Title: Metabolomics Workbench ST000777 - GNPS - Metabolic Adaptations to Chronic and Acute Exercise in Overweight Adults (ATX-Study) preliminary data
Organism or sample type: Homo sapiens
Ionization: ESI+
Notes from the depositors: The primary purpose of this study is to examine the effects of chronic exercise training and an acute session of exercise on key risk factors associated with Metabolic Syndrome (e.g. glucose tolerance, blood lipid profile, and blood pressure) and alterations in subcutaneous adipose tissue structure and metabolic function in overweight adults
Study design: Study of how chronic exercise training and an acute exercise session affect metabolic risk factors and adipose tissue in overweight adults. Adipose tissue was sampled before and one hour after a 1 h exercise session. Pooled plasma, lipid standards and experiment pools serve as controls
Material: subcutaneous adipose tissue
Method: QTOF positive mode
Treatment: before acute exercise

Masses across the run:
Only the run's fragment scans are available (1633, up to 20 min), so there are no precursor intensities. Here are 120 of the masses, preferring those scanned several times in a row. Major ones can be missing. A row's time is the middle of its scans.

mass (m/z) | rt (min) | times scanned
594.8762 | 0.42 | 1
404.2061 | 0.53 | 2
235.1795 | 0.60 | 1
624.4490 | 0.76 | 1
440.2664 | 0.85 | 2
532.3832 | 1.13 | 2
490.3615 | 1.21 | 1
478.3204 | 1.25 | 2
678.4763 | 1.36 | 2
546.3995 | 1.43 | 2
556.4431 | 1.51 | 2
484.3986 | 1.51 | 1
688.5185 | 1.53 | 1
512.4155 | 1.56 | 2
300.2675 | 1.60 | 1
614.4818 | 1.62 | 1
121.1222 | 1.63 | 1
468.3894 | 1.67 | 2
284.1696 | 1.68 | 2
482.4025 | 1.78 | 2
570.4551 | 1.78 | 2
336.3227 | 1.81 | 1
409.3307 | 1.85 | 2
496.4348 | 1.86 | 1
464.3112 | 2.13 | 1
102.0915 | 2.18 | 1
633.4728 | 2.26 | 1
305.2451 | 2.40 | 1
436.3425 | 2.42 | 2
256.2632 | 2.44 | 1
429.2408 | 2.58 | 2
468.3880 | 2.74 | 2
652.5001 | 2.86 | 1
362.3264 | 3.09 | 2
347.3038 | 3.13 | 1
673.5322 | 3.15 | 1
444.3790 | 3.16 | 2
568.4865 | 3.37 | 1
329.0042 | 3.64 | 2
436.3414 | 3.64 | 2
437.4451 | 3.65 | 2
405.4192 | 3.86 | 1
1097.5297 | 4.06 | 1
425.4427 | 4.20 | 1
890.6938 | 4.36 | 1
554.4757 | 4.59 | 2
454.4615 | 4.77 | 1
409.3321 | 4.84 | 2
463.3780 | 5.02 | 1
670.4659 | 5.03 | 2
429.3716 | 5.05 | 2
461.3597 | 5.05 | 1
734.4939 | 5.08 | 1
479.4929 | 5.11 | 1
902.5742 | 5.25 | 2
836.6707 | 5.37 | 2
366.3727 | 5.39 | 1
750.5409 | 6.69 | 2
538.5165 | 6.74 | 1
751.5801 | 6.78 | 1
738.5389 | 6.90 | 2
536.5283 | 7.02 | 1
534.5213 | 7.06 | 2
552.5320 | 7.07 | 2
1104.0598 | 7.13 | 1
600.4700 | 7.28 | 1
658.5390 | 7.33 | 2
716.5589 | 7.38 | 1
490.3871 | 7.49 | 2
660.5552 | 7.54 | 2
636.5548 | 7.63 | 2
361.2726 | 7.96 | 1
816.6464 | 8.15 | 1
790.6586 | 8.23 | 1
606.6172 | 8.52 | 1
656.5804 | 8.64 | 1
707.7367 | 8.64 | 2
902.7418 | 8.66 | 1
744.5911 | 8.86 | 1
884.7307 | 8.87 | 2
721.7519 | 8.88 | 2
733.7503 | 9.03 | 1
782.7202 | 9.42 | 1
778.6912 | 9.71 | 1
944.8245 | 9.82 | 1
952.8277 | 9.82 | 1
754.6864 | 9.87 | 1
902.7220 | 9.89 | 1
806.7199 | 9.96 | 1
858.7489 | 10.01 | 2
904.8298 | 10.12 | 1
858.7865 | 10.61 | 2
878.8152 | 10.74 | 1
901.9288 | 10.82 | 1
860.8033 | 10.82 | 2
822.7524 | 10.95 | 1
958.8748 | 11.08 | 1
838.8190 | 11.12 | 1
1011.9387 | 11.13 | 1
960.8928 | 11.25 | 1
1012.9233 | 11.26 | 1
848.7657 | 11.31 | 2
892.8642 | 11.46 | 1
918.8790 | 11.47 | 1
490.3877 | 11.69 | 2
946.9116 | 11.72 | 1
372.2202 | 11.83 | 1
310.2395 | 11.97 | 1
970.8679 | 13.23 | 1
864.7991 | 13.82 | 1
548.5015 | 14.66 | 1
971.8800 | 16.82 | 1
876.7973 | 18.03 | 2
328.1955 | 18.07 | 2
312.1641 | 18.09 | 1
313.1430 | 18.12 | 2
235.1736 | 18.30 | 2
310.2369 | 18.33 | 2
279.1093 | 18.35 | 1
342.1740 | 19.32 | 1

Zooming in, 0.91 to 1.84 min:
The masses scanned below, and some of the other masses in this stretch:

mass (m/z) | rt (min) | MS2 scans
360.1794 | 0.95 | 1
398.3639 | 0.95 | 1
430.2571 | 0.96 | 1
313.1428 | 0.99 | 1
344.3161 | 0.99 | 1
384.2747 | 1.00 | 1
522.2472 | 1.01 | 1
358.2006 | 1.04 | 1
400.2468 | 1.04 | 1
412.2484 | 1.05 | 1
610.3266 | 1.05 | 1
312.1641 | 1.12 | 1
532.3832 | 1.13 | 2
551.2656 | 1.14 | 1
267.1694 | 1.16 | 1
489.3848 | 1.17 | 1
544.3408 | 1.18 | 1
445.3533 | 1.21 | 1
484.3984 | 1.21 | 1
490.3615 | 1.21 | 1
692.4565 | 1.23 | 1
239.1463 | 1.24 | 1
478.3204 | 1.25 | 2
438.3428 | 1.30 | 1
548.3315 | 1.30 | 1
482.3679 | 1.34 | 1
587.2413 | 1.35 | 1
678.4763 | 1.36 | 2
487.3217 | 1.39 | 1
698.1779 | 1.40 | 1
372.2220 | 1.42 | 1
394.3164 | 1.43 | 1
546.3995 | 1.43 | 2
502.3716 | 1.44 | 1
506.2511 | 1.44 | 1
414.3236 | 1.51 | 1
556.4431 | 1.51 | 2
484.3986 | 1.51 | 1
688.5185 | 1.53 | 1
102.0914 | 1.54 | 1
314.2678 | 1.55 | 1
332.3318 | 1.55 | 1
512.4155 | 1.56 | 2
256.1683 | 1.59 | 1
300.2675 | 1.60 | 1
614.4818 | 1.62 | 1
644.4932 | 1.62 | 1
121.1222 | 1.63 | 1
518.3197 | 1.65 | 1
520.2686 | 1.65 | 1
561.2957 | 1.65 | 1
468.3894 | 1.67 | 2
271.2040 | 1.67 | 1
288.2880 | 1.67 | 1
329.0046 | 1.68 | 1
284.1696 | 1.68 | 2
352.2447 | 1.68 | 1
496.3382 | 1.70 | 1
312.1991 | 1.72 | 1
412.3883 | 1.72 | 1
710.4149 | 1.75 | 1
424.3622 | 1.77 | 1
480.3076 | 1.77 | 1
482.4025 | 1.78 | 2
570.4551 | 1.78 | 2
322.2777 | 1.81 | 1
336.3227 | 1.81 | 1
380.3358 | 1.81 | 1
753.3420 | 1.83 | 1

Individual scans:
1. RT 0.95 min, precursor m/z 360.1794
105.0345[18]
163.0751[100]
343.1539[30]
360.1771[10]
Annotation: [M+NH4]+ of C20H22O5; a weak lead is Di(propylene glycol) dibenzoate, CC(COCC(C)OC(=O)c1ccccc1)OC(=O)c1ccccc1 or something close to it.
Annotated peaks:
- 163.0751 C10H11O2+
- 343.1539 C20H23O5+
- 360.1771 C20H26NO5+ precursor
Ranked candidates for C20H22O5 [M+NH4]+:
- Di(propylene glycol) dibenzoate, CC(COCC(C)OC(=O)c1ccccc1)OC(=O)c1ccccc1, p=0.40
- 3-(3-benzoyloxypropoxy)propyl benzoate, O=C(OCCCOCCCOC(=O)c1ccccc1)c1ccccc1, p=0.08
- 2-(2-benzoyloxypropoxy)propyl benzoate, CC(COC(=O)c1ccccc1)OCC(C)OC(=O)c1ccccc1, p=0.04
- 2-(1-benzoyloxypropan-2-yloxy)propyl benzoate, CC(COC(=O)c1ccccc1)OC(C)COC(=O)c1ccccc1, p=0.03
- not listed, p=0.45

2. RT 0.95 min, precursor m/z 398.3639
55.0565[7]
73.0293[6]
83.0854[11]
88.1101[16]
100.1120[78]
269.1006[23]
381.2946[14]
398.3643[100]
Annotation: Ion formula probably C24H48NO3+. This scan alone may not settle the call.
Annotated peaks:
- 73.0293 C3H5O2+
- 83.0854 C6H11+
- 100.1120 C6H14N+
- 398.3643 C24H48NO3+ precursor

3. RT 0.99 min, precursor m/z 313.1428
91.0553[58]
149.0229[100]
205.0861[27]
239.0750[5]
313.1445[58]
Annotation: [M+H]+ of C19H20O4; probably Benzyl butyl phthalate, CCCCOC(=O)c1ccccc1C(=O)OCc1ccccc1 or a near isomer. Class: Benzene and substituted derivatives.
Annotated peaks:
- 91.0553 C7H7+
- 149.0229 C8H5O3+
- 205.0861 C12H13O3+
- 313.1445 C19H21O4+ precursor
Ranked candidates for C19H20O4 [M+H]+:
- Benzyl butyl phthalate, CCCCOC(=O)c1ccccc1C(=O)OCc1ccccc1, p=0.45
- not listed, p=0.55

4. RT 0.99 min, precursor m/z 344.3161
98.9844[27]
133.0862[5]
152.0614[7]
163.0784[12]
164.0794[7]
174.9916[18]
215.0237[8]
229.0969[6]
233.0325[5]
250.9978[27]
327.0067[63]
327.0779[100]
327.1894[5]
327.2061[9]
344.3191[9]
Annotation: Ion formula probably C20H42NO3+. Much of the strong signal is not assigned to this ion.

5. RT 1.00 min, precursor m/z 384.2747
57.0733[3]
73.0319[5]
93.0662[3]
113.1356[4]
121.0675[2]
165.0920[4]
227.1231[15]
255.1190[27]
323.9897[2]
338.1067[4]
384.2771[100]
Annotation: Ion formula probably C21H38NO5+. This scan alone may not settle the call.

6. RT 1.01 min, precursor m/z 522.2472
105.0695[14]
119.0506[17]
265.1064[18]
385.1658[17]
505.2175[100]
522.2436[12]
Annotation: Low-mass fragments fit 105.0695 C8H9+. Formula candidates: C28H35F3NO5+, score 0.20.

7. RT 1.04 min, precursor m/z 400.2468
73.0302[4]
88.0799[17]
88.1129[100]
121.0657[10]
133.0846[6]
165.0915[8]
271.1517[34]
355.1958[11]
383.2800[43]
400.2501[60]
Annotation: Low-mass fragments fit 121.0657 C8H9O+, 88.1129 C5H14N+.

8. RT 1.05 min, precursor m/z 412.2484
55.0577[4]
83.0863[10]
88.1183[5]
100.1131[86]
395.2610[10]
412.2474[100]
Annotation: Low-mass fragments fit 100.1131 C6H14N+, 83.0863 C6H11+. Formula candidates: C25H34NO4+, score 0.14.

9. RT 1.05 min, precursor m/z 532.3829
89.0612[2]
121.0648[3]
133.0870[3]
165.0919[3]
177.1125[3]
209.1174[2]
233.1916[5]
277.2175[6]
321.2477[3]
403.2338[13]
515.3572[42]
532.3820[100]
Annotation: Likely CC(C)(C)CC(C)(C)c1ccc(OCCOCCOCCOCCOCCOCCOCCO)cc1 (C28H50O8, [M+NH4]+). Class: Benzene and substituted derivatives.
Annotated peaks:
- 121.0648 C8H9O+
- 165.0919 C10H13O2+
- 209.1174 C12H17O3+
- 277.2175 C18H29O2+ (piece *CCOCCOc1ccc(C(C)(C)CC(C)(C)C)cc1)
- 403.2338 C20H35O8+ (piece *c1ccc(OCCOCCOCCOCCOCCOCCOCCO)cc1)
- 515.3572 C28H51O8+
- 532.3820 C28H54NO8+ precursor
Ranked candidates for C28H50O8 [M+NH4]+:
- CC(C)(C)CC(C)(C)c1ccc(OCCOCCOCCOCCOCCOCCOCCO)cc1, p=0.73
- CCCCCC(C)(C)c1ccc(OCCOCCOCCOCCOCCOCCOCCO)cc1, p=0.03
- not listed, p=0.24

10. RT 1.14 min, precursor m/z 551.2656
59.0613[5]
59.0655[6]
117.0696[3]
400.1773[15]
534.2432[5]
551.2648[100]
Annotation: Losses from the precursor: NH3 to 534.2432. Low-mass fragments fit 117.0696 C9H9+, 59.0613 C2H7N2+.

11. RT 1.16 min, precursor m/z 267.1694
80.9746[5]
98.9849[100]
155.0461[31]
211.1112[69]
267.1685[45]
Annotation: Likely Tributyl phosphate, CCCCOP(=O)(OCCCC)OCCCC (C12H27O4P, [M+H]+). Class: Organic phosphoric acids and derivatives.
Annotated peaks:
- 80.9746 H2O3P+
- 98.9849 H4O4P+
- 155.0461 C4H12O4P+
Ranked candidates for C12H27O4P [M+H]+:
- Tributyl phosphate, CCCCOP(=O)(OCCCC)OCCCC, p=0.78
- Triisobutyl phosphate, CC(C)COP(=O)(OCC(C)C)OCC(C)C, p=0.06
- not listed, p=0.16

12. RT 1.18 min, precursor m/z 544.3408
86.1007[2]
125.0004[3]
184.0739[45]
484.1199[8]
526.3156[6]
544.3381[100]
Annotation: Tentatively the lipid LPC 20:4 (C28H50NO7P, [M+H]+).
Annotated peaks:
- 125.0004 C2H6O4P+
- 184.0739 C5H15NO4P+
- 544.3381 C28H51NO7P+ precursor

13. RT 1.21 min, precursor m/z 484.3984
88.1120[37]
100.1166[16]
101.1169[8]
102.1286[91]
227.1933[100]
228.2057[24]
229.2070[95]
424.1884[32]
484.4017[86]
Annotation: Low-mass fragments fit 102.1286 C6H16N+, 88.1120 C5H14N+.

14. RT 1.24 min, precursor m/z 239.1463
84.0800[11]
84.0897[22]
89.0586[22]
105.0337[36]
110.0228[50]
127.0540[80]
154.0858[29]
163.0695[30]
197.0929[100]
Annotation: Low-mass fragments fit 84.0800 C5H10N+.

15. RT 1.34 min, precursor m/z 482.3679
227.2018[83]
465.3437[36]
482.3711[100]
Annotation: [M+NH4]+ of C24H48O8; a weak lead is CCCCCCCCCCCC(=O)OCCOCCOCCOCCOCCOCCO or something close to it. Class: Fatty Acyls.
Annotated peaks:
- 227.2018 C14H27O2+
- 465.3437 C24H49O8+
- 482.3711 C24H52NO8+ precursor

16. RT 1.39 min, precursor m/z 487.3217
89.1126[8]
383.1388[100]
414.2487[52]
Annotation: Elutes with scan 15, and the two masses fit one molecule, C24H48O8, as [M+NH4]+ there and [M+Na]+ here. The ion is then C24H48NaO8+.

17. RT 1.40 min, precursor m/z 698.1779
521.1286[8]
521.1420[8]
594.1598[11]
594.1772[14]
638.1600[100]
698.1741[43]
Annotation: Losses from the precursor: C2H4O2 to 638.1600. Formula candidates: C25H37N3O18P+, score 0.10.

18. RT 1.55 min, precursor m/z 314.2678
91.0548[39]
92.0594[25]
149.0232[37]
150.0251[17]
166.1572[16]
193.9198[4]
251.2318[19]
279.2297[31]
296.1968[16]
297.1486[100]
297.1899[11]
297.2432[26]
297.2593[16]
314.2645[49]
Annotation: Ion formula probably C18H36NO3+.

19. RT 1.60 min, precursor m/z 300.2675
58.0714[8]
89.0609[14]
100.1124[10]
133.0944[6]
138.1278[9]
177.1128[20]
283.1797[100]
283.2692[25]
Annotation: Low-mass fragments fit 138.1278 C9H16N+, 100.1124 C6H14N+.

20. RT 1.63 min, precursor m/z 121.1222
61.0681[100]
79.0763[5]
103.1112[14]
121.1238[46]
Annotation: Ion formula probably C6H17O2+. Much of the strong signal is not assigned to this ion.

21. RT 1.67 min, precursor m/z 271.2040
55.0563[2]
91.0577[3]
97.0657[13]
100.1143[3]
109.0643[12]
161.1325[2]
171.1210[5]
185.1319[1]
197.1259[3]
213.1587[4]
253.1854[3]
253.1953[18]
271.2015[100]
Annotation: Losses from the precursor: H2O to 253.1953. Low-mass fragments fit 161.1325 C12H17+, 97.0657 C6H9O+.

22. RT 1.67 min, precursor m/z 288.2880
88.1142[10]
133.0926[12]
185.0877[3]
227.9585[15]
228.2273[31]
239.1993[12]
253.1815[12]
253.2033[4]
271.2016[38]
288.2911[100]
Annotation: Ion formula probably C17H38NO2+.

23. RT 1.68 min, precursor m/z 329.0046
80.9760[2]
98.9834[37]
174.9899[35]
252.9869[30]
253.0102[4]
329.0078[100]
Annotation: Reads as inorganic or metal-containing ion.

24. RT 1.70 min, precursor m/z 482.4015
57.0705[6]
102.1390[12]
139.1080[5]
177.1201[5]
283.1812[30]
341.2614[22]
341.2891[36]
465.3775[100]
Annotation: Losses from the precursor: NH3 to 465.3775. Low-mass fragments fit 57.0705 C4H9+. Formula candidates: C29H56NO2S+, score 0.13.

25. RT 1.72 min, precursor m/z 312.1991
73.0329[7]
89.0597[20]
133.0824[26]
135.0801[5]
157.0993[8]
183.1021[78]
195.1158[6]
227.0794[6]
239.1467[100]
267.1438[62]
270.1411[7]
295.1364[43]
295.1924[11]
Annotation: Losses from the precursor: C2H7N to 267.1438. Low-mass fragments fit 89.0597 C4H9O2+.

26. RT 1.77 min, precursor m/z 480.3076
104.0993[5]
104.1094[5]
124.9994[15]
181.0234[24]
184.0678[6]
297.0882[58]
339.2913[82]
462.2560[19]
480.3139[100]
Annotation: Ion formula C23H47NO7P+; adduct and structure open.

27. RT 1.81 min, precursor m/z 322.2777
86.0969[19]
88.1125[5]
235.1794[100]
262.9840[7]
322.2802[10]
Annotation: Low-mass fragments fit 88.1125 C5H14N+, 86.0969 C5H12N+.

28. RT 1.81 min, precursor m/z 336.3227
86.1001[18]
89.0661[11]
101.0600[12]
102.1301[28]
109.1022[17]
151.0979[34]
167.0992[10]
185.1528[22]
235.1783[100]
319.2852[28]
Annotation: Low-mass fragments fit 109.1022 C8H13+, 101.0600 C5H9O2+.

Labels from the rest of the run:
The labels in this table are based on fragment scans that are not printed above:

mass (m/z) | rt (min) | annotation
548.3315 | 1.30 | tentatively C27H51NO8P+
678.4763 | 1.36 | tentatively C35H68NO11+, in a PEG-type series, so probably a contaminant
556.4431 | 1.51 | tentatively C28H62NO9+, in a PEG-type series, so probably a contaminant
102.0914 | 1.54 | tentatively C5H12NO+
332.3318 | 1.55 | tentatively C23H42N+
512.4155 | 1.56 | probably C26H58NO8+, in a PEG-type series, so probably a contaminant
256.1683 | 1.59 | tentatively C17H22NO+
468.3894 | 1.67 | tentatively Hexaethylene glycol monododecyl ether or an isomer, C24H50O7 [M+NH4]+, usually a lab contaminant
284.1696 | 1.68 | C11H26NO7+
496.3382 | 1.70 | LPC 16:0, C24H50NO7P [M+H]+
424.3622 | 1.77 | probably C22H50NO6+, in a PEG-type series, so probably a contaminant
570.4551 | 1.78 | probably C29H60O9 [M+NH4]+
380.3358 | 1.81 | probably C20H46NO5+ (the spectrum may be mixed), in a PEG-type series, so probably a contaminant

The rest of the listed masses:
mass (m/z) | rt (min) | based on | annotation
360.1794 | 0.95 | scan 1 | tentatively Di(propylene glycol) dibenzoate or an isomer, C20H22O5 [M+NH4]+, usually a lab contaminant
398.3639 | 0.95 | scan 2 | tentatively C24H48NO3+
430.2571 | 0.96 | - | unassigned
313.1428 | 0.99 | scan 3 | likely Benzyl butyl phthalate or an isomer, C19H20O4 [M+H]+, usually a lab contaminant
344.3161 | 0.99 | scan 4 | tentatively C20H42NO3+ (the spectrum may be mixed)
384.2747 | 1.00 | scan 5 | tentatively C21H38NO5+
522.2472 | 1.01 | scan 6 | unassigned
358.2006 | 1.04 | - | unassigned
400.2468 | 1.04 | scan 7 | unassigned
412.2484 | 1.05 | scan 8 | unassigned
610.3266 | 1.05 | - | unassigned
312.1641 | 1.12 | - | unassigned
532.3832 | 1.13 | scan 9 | likely CC(C)(C)CC(C)(C)c1ccc(OCCOCCOCCOCCOCCOCCOCCO)cc1, C28H50O8 [M+NH4]+, usually a lab contaminant
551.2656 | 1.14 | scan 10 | unassigned
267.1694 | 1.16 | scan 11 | likely Tributyl phosphate, C12H27O4P [M+H]+, usually a lab contaminant
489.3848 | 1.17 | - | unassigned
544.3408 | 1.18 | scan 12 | tentatively LPC 20:4, C28H50NO7P [M+H]+
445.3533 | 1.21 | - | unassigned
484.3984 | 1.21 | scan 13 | unassigned
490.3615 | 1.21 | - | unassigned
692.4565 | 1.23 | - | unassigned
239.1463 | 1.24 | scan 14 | unassigned
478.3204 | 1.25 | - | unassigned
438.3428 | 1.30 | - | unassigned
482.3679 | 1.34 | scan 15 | tentatively CCCCCCCCCCCC(=O)OCCOCCOCCOCCOCCOCCO or an isomer, C24H48O8 [M+NH4]+, usually a lab contaminant
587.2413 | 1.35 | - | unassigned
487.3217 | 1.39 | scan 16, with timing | probably [M+Na]+ of the molecule that gives 482.3679 (tentatively CCCCCCCCCCCC(=O)OCCOCCOCCOCCOCCOCCO or an isomer), usually a lab contaminant
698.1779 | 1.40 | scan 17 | unassigned
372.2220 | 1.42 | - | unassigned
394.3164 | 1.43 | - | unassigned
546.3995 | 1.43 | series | likely a PEG-type polymer or detergent, in a series with steps of C2H4O
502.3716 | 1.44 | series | likely a PEG-type polymer or detergent, in a series with steps of C2H4O
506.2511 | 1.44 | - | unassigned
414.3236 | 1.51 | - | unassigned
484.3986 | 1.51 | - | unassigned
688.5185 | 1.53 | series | likely a PEG-type polymer or detergent, in a series with steps of C2H4O
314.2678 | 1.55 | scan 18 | tentatively C18H36NO3+
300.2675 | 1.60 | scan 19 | unassigned
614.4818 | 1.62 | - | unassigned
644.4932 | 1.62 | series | likely a PEG-type polymer or detergent, in a series with steps of C2H4O
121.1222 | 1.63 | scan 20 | tentatively C6H17O2+ (the spectrum may be mixed)
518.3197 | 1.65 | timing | probably [M+Na]+ of the molecule that gives 496.3382 (LPC 16:0)
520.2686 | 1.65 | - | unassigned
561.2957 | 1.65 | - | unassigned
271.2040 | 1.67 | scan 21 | unassigned
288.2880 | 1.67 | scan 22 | tentatively C17H38NO2+
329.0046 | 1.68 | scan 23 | probably an inorganic or metal-containing ion
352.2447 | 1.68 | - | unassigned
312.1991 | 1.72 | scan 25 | unassigned
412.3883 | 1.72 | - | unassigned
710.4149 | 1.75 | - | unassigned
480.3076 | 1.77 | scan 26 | probably C23H47NO7P+
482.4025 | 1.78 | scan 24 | unassigned
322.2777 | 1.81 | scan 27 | unassigned
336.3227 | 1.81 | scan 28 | unassigned
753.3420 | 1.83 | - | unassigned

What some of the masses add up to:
- At 1.34 min, 2 masses probably come from one molecule, tentatively CCCCCCCCCCCC(=O)OCCOCCOCCOCCOCCOCCO or an isomer (C24H48O8), usually a lab contaminant: 482.3679 [M+NH4]+ and 487.3217 [M+Na]+.
- At 1.70 min, 2 masses probably come from one molecule, LPC 16:0 (C24H50NO7P): 496.3382 [M+H]+ and 518.3197 [M+Na]+.